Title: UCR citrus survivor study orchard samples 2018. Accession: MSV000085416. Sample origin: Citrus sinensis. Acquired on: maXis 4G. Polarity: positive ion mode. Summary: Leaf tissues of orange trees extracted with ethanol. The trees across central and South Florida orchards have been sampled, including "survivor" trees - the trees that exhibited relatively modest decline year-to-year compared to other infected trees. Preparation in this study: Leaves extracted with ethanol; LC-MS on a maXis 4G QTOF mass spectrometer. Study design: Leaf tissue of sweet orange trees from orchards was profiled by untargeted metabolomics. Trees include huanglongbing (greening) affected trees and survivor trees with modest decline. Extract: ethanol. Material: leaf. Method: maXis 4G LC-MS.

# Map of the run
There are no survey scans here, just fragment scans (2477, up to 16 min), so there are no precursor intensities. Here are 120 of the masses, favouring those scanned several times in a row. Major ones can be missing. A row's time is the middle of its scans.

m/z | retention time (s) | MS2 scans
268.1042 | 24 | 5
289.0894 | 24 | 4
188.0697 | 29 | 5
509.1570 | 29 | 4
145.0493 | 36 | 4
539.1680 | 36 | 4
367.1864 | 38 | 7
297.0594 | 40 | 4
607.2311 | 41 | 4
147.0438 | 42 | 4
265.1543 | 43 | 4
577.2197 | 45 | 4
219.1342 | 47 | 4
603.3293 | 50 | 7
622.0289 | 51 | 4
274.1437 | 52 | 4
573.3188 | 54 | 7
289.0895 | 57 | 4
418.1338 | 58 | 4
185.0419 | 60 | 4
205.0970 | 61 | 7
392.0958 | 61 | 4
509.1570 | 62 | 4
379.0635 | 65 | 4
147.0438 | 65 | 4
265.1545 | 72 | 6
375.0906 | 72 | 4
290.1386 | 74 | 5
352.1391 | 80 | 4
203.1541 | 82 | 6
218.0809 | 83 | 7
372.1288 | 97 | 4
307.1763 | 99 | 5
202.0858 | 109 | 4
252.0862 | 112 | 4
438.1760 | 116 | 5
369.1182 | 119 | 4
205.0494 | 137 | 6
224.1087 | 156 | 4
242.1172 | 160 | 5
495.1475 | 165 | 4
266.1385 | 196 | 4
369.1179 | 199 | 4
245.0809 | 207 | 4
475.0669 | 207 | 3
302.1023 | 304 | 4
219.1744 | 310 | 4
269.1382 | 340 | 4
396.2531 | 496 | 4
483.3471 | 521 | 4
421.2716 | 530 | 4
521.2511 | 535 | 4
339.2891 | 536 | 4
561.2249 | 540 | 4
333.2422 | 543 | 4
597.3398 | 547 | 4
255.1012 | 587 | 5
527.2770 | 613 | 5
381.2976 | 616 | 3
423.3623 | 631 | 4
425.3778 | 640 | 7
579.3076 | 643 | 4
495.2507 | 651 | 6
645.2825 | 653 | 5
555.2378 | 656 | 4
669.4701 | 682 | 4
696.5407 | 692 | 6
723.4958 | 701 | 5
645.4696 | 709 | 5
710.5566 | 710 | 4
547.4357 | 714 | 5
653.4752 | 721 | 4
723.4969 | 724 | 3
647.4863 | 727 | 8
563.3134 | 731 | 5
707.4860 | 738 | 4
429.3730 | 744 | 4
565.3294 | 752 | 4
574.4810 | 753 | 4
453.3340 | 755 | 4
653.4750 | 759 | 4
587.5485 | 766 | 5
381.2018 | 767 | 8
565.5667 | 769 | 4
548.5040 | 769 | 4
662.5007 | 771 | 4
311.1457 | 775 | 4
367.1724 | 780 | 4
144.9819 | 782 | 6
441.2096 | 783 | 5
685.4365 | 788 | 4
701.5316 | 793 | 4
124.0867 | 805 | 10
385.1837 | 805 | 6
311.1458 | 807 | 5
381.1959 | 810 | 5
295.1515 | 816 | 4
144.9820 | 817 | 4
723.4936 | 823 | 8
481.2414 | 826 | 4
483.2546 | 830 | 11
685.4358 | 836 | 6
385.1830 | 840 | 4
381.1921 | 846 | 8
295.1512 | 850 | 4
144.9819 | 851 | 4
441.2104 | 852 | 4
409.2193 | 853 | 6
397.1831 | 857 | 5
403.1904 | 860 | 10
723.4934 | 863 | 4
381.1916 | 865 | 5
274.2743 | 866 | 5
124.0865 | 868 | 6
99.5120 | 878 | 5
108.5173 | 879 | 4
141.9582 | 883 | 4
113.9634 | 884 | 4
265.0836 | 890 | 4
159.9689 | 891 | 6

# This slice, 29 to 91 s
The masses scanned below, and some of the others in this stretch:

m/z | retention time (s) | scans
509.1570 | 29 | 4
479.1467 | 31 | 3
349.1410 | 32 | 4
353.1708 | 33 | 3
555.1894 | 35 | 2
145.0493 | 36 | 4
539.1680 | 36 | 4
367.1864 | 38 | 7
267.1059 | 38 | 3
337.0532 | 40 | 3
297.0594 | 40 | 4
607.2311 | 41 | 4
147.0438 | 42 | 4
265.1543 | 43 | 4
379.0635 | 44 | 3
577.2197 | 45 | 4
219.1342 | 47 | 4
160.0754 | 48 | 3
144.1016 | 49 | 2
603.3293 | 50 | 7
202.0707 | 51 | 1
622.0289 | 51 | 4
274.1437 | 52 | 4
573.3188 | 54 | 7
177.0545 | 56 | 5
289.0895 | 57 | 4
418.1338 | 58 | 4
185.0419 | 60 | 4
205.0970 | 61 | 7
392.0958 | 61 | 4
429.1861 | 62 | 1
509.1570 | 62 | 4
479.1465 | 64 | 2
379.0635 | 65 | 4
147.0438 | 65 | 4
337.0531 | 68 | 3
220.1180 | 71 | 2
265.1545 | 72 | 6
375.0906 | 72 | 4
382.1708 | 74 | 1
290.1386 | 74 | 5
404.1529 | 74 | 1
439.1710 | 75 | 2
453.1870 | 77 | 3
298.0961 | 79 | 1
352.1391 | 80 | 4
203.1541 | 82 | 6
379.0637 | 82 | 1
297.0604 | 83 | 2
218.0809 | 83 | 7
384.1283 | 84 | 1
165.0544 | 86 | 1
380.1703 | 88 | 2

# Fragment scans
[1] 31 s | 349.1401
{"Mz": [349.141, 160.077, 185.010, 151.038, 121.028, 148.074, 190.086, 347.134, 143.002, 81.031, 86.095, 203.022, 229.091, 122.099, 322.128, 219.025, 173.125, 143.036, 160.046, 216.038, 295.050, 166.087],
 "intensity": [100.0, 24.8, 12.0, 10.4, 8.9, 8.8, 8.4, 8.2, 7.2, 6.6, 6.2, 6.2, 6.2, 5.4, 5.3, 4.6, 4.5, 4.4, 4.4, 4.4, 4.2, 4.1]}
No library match. No confident formula. Mass differences fit HCN to 322.128. Small ions: 166.087 C9H12NO2+.

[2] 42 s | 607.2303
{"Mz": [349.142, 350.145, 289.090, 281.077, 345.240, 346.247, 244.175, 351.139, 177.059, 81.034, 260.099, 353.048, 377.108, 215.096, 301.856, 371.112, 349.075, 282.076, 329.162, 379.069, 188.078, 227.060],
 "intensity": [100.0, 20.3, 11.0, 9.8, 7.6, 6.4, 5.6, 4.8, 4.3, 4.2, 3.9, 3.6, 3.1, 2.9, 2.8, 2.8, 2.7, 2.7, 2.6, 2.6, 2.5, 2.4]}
Ion C35H36NaO8+, likely [M+Na]+ of C35H36O8; structure open. A better scan would help confirm this. (p = 0.78).
Assigned peaks:
- 81.034: C5H5O+
- 281.077: C15H14NaO4+
- 349.142: C22H21O4+
- 351.139: C25H19O2+

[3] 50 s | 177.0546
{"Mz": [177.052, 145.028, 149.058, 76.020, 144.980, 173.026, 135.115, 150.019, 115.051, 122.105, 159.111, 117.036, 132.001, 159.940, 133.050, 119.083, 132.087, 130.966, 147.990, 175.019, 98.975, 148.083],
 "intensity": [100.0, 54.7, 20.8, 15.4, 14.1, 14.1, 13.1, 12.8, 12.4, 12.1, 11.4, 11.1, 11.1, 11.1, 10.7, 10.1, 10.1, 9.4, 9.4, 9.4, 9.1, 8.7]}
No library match. No confident formula. Mass differences fit CO to 149.058, CH4O to 145.028.

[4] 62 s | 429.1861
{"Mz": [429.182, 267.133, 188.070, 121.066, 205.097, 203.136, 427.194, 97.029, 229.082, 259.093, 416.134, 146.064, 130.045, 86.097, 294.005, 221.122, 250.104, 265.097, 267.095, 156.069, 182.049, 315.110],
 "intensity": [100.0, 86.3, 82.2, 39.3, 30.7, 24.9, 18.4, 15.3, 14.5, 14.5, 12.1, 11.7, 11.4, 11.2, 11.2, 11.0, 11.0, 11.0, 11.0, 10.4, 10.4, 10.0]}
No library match. No confident formula. Mass differences fit C6H10O5 to 267.133. Small ions: 86.097 C5H12N+.

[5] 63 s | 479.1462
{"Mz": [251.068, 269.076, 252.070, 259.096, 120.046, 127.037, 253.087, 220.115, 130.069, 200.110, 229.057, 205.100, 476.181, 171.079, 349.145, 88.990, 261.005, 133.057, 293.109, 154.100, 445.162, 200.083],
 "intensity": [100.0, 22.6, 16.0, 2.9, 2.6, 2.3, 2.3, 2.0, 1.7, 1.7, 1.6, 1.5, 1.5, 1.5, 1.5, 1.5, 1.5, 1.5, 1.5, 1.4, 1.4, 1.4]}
Ion formula probably C28H24NaO6+. A better scan would help confirm this. (p = 0.90).
Assigned peaks:
- 251.068: C14H12NaO3+

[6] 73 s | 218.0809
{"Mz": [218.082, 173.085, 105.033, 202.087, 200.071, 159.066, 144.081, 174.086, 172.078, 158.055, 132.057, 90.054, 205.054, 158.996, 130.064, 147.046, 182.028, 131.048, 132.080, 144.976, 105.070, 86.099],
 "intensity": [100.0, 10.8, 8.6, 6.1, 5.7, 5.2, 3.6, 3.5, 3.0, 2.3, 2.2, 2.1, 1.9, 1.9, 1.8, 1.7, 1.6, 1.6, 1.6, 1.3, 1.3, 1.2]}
Ion formula C12H12NO3+; adduct and structure open. A better scan would help confirm this.

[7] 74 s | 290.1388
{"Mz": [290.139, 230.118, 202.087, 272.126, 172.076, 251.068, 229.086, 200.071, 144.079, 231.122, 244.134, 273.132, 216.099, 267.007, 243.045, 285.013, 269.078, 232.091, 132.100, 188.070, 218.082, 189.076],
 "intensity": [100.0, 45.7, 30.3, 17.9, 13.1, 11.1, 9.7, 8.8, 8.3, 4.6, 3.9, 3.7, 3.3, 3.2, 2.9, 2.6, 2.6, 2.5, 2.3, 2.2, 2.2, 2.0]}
Ion formula C16H20NO4+; adduct and structure open. A better scan would help confirm this.

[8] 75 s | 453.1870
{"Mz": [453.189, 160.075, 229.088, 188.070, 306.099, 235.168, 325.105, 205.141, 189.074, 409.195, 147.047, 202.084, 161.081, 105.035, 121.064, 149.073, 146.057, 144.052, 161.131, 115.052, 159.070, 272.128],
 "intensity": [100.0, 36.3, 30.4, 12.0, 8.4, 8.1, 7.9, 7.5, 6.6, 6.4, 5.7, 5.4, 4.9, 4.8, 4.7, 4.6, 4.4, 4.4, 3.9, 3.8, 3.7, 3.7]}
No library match. No confident formula. Mass differences fit CO2 to 409.195.

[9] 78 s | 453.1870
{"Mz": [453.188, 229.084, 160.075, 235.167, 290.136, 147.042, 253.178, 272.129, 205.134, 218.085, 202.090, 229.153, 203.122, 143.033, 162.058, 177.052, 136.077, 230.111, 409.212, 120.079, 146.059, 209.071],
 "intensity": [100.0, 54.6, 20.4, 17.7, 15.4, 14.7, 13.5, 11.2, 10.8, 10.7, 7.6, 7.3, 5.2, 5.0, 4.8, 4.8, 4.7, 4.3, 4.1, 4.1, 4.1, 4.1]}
Ion formula C21H29N2O9+; adduct and structure open. A better scan would help confirm this.

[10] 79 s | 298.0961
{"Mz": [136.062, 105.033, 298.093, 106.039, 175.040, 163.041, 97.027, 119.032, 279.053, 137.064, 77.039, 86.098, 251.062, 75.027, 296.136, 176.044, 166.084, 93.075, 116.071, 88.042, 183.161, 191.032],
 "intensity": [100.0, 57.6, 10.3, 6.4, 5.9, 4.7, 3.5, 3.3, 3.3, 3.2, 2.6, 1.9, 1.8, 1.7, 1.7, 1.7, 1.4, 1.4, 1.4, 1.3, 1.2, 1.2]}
Likely 5'-methylthioadenosine, CSCC1OC(n2cnc3c(N)ncnc32)C(O)C1O (C11H15N5O3S, [M+H]+). (p = 0.78).
Possible structures for C11H15N5O3S [M+H]+ (probability):
- 5'-methylthioadenosine, CSCC1OC(n2cnc3c(N)ncnc32)C(O)C1O: 0.78
- something else: 0.22
Assigned peaks:
- 105.033: C7H5O+ (C4H11N5O2S lost)
- 136.062: C5H6N5+ protonated adenine

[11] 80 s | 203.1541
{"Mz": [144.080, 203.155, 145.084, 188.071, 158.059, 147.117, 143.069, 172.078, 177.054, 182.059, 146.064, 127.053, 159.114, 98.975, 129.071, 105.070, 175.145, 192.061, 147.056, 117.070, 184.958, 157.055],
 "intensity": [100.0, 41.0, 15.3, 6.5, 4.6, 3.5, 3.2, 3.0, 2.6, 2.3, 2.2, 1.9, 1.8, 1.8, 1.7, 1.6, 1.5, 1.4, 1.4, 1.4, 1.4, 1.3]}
Ion formula C13H19N2+; adduct and structure open. (p = 0.97). Class: Indoles and derivatives. A better scan would help confirm this.
Assigned peaks:
- 144.080: C10H10N+ (C3H9N lost)
- 203.155: C13H19N2+ precursor

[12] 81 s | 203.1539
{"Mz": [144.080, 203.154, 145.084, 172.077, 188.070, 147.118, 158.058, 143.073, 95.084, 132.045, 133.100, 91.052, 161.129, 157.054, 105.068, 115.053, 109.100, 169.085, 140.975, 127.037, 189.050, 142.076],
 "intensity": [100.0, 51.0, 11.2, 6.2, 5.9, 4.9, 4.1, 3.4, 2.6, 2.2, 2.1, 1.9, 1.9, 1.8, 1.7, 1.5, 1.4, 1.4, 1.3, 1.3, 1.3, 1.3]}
Ion formula C13H19N2+; adduct and structure open. (p = 0.97). Class: Indoles and derivatives. A better scan would help confirm this.
Assigned peaks:
- 144.080: C10H10N+ (C3H9N lost)
- 203.154: C13H19N2+ precursor

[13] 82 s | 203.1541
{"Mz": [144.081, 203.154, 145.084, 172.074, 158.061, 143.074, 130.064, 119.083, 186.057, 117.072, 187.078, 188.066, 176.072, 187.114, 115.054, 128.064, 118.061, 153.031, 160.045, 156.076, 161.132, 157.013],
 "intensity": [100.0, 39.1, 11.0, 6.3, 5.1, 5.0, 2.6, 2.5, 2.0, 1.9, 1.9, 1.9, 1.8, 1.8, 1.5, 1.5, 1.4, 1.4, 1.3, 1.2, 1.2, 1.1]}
Ion formula C13H19N2+; adduct and structure open. (p = 0.97). Class: Indoles and derivatives. A better scan would help confirm this.
Assigned peaks:
- 144.081: C10H10N+ (C3H9N lost)
- 203.154: C13H19N2+ precursor

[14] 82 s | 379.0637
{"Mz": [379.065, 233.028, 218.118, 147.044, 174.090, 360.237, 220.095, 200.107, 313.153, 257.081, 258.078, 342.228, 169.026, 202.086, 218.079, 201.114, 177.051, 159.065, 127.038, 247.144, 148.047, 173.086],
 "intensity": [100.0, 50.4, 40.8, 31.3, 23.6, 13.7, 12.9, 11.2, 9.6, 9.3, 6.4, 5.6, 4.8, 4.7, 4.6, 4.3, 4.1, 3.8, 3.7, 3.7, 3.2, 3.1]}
[M+Na]+ of C15H16O10; probably Coumaroyl + C6H9O8, O=C(C=Cc1ccc(O)cc1)OC(C(=O)O)C(O)C(O)C(O)C(=O)O or a near isomer.

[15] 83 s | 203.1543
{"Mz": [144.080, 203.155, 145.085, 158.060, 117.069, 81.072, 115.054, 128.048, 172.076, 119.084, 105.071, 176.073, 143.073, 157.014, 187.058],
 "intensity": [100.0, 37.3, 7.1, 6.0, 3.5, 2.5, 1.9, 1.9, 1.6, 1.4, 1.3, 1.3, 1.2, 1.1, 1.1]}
Ion formula C13H19N2+; adduct and structure open. A better scan would help confirm this. (p = 0.97).
Assigned peaks:
- 144.080: C10H10N+ (C3H9N lost)
- 203.155: C13H19N2+ precursor

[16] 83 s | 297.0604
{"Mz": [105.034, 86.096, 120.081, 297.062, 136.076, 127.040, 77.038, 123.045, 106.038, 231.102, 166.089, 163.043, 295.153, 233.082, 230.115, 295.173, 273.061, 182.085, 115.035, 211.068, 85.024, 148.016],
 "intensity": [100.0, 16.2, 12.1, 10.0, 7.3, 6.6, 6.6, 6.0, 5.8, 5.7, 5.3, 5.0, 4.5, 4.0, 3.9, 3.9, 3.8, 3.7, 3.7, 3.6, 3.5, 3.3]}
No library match. No confident formula. Small ions: 123.045 C7H7O2+, 86.096 C5H12N+, 77.038 C6H5+.

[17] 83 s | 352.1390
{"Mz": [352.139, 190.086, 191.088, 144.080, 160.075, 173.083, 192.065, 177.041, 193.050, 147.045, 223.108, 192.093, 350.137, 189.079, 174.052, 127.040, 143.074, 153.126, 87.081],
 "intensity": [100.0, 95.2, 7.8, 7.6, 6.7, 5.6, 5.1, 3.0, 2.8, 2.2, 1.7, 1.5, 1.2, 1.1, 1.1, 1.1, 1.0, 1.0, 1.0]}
Ion C17H22NO7+, likely [M+H]+ of C17H21NO7; structure open. (p = 0.96). Class: Quinolines and derivatives.
Possible structures for C17H21NO7 [M+H]+ (probability):
- Cn1c(=O)cc(COC2OC(CO)C(O)C(O)C2O)c2ccccc21 (in silico): 0.09
- Cn1c(COC2OC(CO)C(O)C(O)C2O)cc(=O)c2ccccc21 (in silico): 0.08
- something else: 0.83
Assigned peaks:
- 144.080: C10H10N+
- 160.075: C10H10NO+ (C7H12O6 lost)
- 190.086: C11H12NO2+ (C6H10O5 lost)
- 192.065: C10H10NO3+ (C7H12O4 lost)
- 352.139: C17H22NO7+ precursor

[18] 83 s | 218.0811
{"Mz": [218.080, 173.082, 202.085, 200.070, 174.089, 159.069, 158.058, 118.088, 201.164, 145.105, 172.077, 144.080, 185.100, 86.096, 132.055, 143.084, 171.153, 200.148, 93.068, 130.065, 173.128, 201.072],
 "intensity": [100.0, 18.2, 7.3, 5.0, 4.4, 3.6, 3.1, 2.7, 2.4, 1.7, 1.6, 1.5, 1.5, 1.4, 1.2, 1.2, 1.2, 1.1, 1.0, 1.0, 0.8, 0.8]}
Ion formula C12H12NO3+; adduct and structure open. A better scan would help confirm this.

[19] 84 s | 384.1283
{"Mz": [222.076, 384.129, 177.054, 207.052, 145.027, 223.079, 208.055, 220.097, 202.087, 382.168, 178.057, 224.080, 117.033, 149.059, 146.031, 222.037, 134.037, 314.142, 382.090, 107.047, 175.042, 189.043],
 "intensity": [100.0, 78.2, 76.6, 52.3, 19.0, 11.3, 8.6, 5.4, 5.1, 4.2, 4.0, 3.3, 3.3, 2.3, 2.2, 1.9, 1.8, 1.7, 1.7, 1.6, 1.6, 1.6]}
Ion C17H22NO9+, likely [M+H]+ of C17H21NO9; structure open. (p = 0.83).
Assigned peaks:
- 145.027: C9H5O2+
- 177.054: C10H9O3+
- 202.087: C12H12NO2+ (C5H10O7 lost)
- 207.052: C10H9NO4+•
- 220.097: C12H14NO3+ (C5H8O6 lost)
- 222.076: C11H12NO4+ (C6H10O5 lost)
- 384.129: C17H22NO9+ precursor

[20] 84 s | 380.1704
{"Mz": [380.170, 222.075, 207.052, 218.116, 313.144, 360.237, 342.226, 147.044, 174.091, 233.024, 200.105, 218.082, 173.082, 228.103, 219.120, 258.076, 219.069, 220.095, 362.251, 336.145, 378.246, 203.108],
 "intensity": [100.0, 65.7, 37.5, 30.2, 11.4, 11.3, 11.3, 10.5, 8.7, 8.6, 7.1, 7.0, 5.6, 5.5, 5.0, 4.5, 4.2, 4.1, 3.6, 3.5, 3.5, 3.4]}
Ion formula probably C19H26NO7+. (p = 0.76).
Possible structures for C19H25NO7 [M+H]+ (probability):
- C#CCCC(=O)NCCc1ccc(OC2OC(CO)C(O)C(O)C2O)cc1: 0.10
- something else: 0.90
Assigned peaks:
- 147.044: C9H7O2+
- 174.091: C11H12NO+
- 207.052: C10H9NO4+•
- 218.082: C12H12NO3+ (C7H14O4 lost)
- 218.116: C13H16NO2+ (C6H10O5 lost)
- 222.075: C11H12NO4+ (C8H14O3 lost)
- 380.170: C19H26NO7+ precursor

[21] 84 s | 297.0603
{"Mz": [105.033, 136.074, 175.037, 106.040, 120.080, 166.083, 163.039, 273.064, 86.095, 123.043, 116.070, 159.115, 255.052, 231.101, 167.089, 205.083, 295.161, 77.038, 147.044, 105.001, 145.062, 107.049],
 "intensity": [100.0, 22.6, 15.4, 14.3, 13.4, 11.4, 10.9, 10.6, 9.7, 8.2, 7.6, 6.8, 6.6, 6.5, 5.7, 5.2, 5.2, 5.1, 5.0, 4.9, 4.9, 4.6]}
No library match. No confident formula. Small ions: 116.070 C5H10NO2+, 77.038 C6H5+.

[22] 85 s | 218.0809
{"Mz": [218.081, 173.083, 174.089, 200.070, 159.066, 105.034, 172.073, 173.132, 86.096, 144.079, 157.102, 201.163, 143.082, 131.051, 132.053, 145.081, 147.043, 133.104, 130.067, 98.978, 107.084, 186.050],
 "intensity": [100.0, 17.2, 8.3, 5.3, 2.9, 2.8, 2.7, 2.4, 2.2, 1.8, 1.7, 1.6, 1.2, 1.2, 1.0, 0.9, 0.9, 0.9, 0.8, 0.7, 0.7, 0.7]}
Ion formula C12H12NO3+; adduct and structure open. A better scan would help confirm this. (p = 0.96).
Assigned peaks:
- 105.034: C7H5O+ (C5H7NO2 lost)
- 147.043: C9H7O2+ (C3H5NO lost)
- 173.083: C11H11NO+•
- 200.070: C12H10NO2+ (H2O lost)
- 218.081: C12H12NO3+ precursor

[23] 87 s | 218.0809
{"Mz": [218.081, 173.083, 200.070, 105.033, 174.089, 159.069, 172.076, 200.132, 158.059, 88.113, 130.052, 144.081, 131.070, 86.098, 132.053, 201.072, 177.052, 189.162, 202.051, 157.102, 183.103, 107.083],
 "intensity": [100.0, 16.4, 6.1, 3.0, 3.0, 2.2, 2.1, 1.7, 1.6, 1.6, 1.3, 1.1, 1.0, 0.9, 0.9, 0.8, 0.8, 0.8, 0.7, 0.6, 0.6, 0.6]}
Ion C12H12NO3+, likely [M+H]+ of C12H11NO3; structure open. A better scan would help confirm this. (p = 0.70).
Assigned peaks:
- 105.033: C7H5O+ (C5H7NO2 lost)
- 144.081: C10H10N+ (C2H2O3 lost)
- 172.076: C11H10NO+ (CH2O2 lost)
- 173.083: C11H11NO+•
- 200.070: C12H10NO2+ (H2O lost)
- 218.081: C12H12NO3+ precursor

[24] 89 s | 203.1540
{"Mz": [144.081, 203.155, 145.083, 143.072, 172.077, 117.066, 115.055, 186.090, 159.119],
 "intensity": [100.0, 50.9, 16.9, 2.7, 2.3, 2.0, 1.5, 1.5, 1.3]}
Ion formula C13H19N2+; adduct and structure open. (p = 1.00). Class: Indoles and derivatives.
Assigned peaks:
- 144.081: C10H10N+ (C3H9N lost)
- 203.155: C13H19N2+ precursor

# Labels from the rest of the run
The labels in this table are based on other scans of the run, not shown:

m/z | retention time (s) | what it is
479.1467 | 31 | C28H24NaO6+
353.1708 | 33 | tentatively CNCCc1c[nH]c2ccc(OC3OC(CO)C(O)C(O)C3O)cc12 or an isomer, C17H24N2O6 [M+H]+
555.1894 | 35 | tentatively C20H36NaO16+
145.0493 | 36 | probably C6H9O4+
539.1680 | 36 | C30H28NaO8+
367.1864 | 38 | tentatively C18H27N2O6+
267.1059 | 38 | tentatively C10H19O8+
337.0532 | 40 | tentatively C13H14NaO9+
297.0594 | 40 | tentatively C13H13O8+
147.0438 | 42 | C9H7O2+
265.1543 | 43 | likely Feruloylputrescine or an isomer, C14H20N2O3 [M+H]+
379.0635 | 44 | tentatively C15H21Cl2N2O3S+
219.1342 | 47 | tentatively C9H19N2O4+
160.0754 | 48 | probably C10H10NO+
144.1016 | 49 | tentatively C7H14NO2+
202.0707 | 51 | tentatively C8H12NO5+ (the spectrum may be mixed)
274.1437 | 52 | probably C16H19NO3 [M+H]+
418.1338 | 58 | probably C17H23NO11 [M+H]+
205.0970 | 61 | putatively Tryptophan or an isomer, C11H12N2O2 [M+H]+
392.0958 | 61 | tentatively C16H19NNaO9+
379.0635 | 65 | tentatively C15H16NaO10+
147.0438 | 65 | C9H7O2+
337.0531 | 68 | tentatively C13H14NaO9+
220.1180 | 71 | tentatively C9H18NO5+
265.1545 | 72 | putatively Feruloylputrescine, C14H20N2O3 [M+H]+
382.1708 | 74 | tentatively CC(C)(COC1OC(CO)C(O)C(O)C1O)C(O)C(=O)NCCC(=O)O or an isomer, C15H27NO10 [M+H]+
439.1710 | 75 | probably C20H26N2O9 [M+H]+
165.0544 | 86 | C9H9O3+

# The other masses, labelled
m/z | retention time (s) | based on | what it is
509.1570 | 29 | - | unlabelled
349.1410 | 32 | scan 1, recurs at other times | unlabelled (perhaps background, or a peak's tail)
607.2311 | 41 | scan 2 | probably C35H36O8 [M+Na]+
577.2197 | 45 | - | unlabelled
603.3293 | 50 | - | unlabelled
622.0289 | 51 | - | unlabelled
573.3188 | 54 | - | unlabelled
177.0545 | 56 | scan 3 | unlabelled
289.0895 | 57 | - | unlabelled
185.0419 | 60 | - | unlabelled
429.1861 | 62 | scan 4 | unlabelled
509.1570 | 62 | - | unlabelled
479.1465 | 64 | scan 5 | tentatively C28H24NaO6+
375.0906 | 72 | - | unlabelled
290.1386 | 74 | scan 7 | probably C16H20NO4+
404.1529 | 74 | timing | probably [M+Na]+ of the molecule that gives 382.1708 (C15H27NO10)
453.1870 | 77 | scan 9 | probably C21H29N2O9+
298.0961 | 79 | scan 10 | likely 5'-methylthioadenosine, C11H15N5O3S [M+H]+
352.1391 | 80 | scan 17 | probably C17H21NO7 [M+H]+
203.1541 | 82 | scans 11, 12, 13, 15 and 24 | probably C13H19N2+
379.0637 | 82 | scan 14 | likely Coumaroyl + C6H9O8 or an isomer, C15H16O10 [M+Na]+
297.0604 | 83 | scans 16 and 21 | unlabelled
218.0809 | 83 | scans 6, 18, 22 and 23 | probably C12H11NO3 [M+H]+
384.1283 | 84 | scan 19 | probably C17H21NO9 [M+H]+
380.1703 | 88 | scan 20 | tentatively C19H26NO7+

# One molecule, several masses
- At 74 s, 2 masses probably come from one molecule, tentatively CC(C)(COC1OC(CO)C(O)C(O)C1O)C(O)C(=O)NCCC(=O)O or an isomer (C15H27NO10): 382.1708 [M+H]+ and 404.1529 [M+Na]+.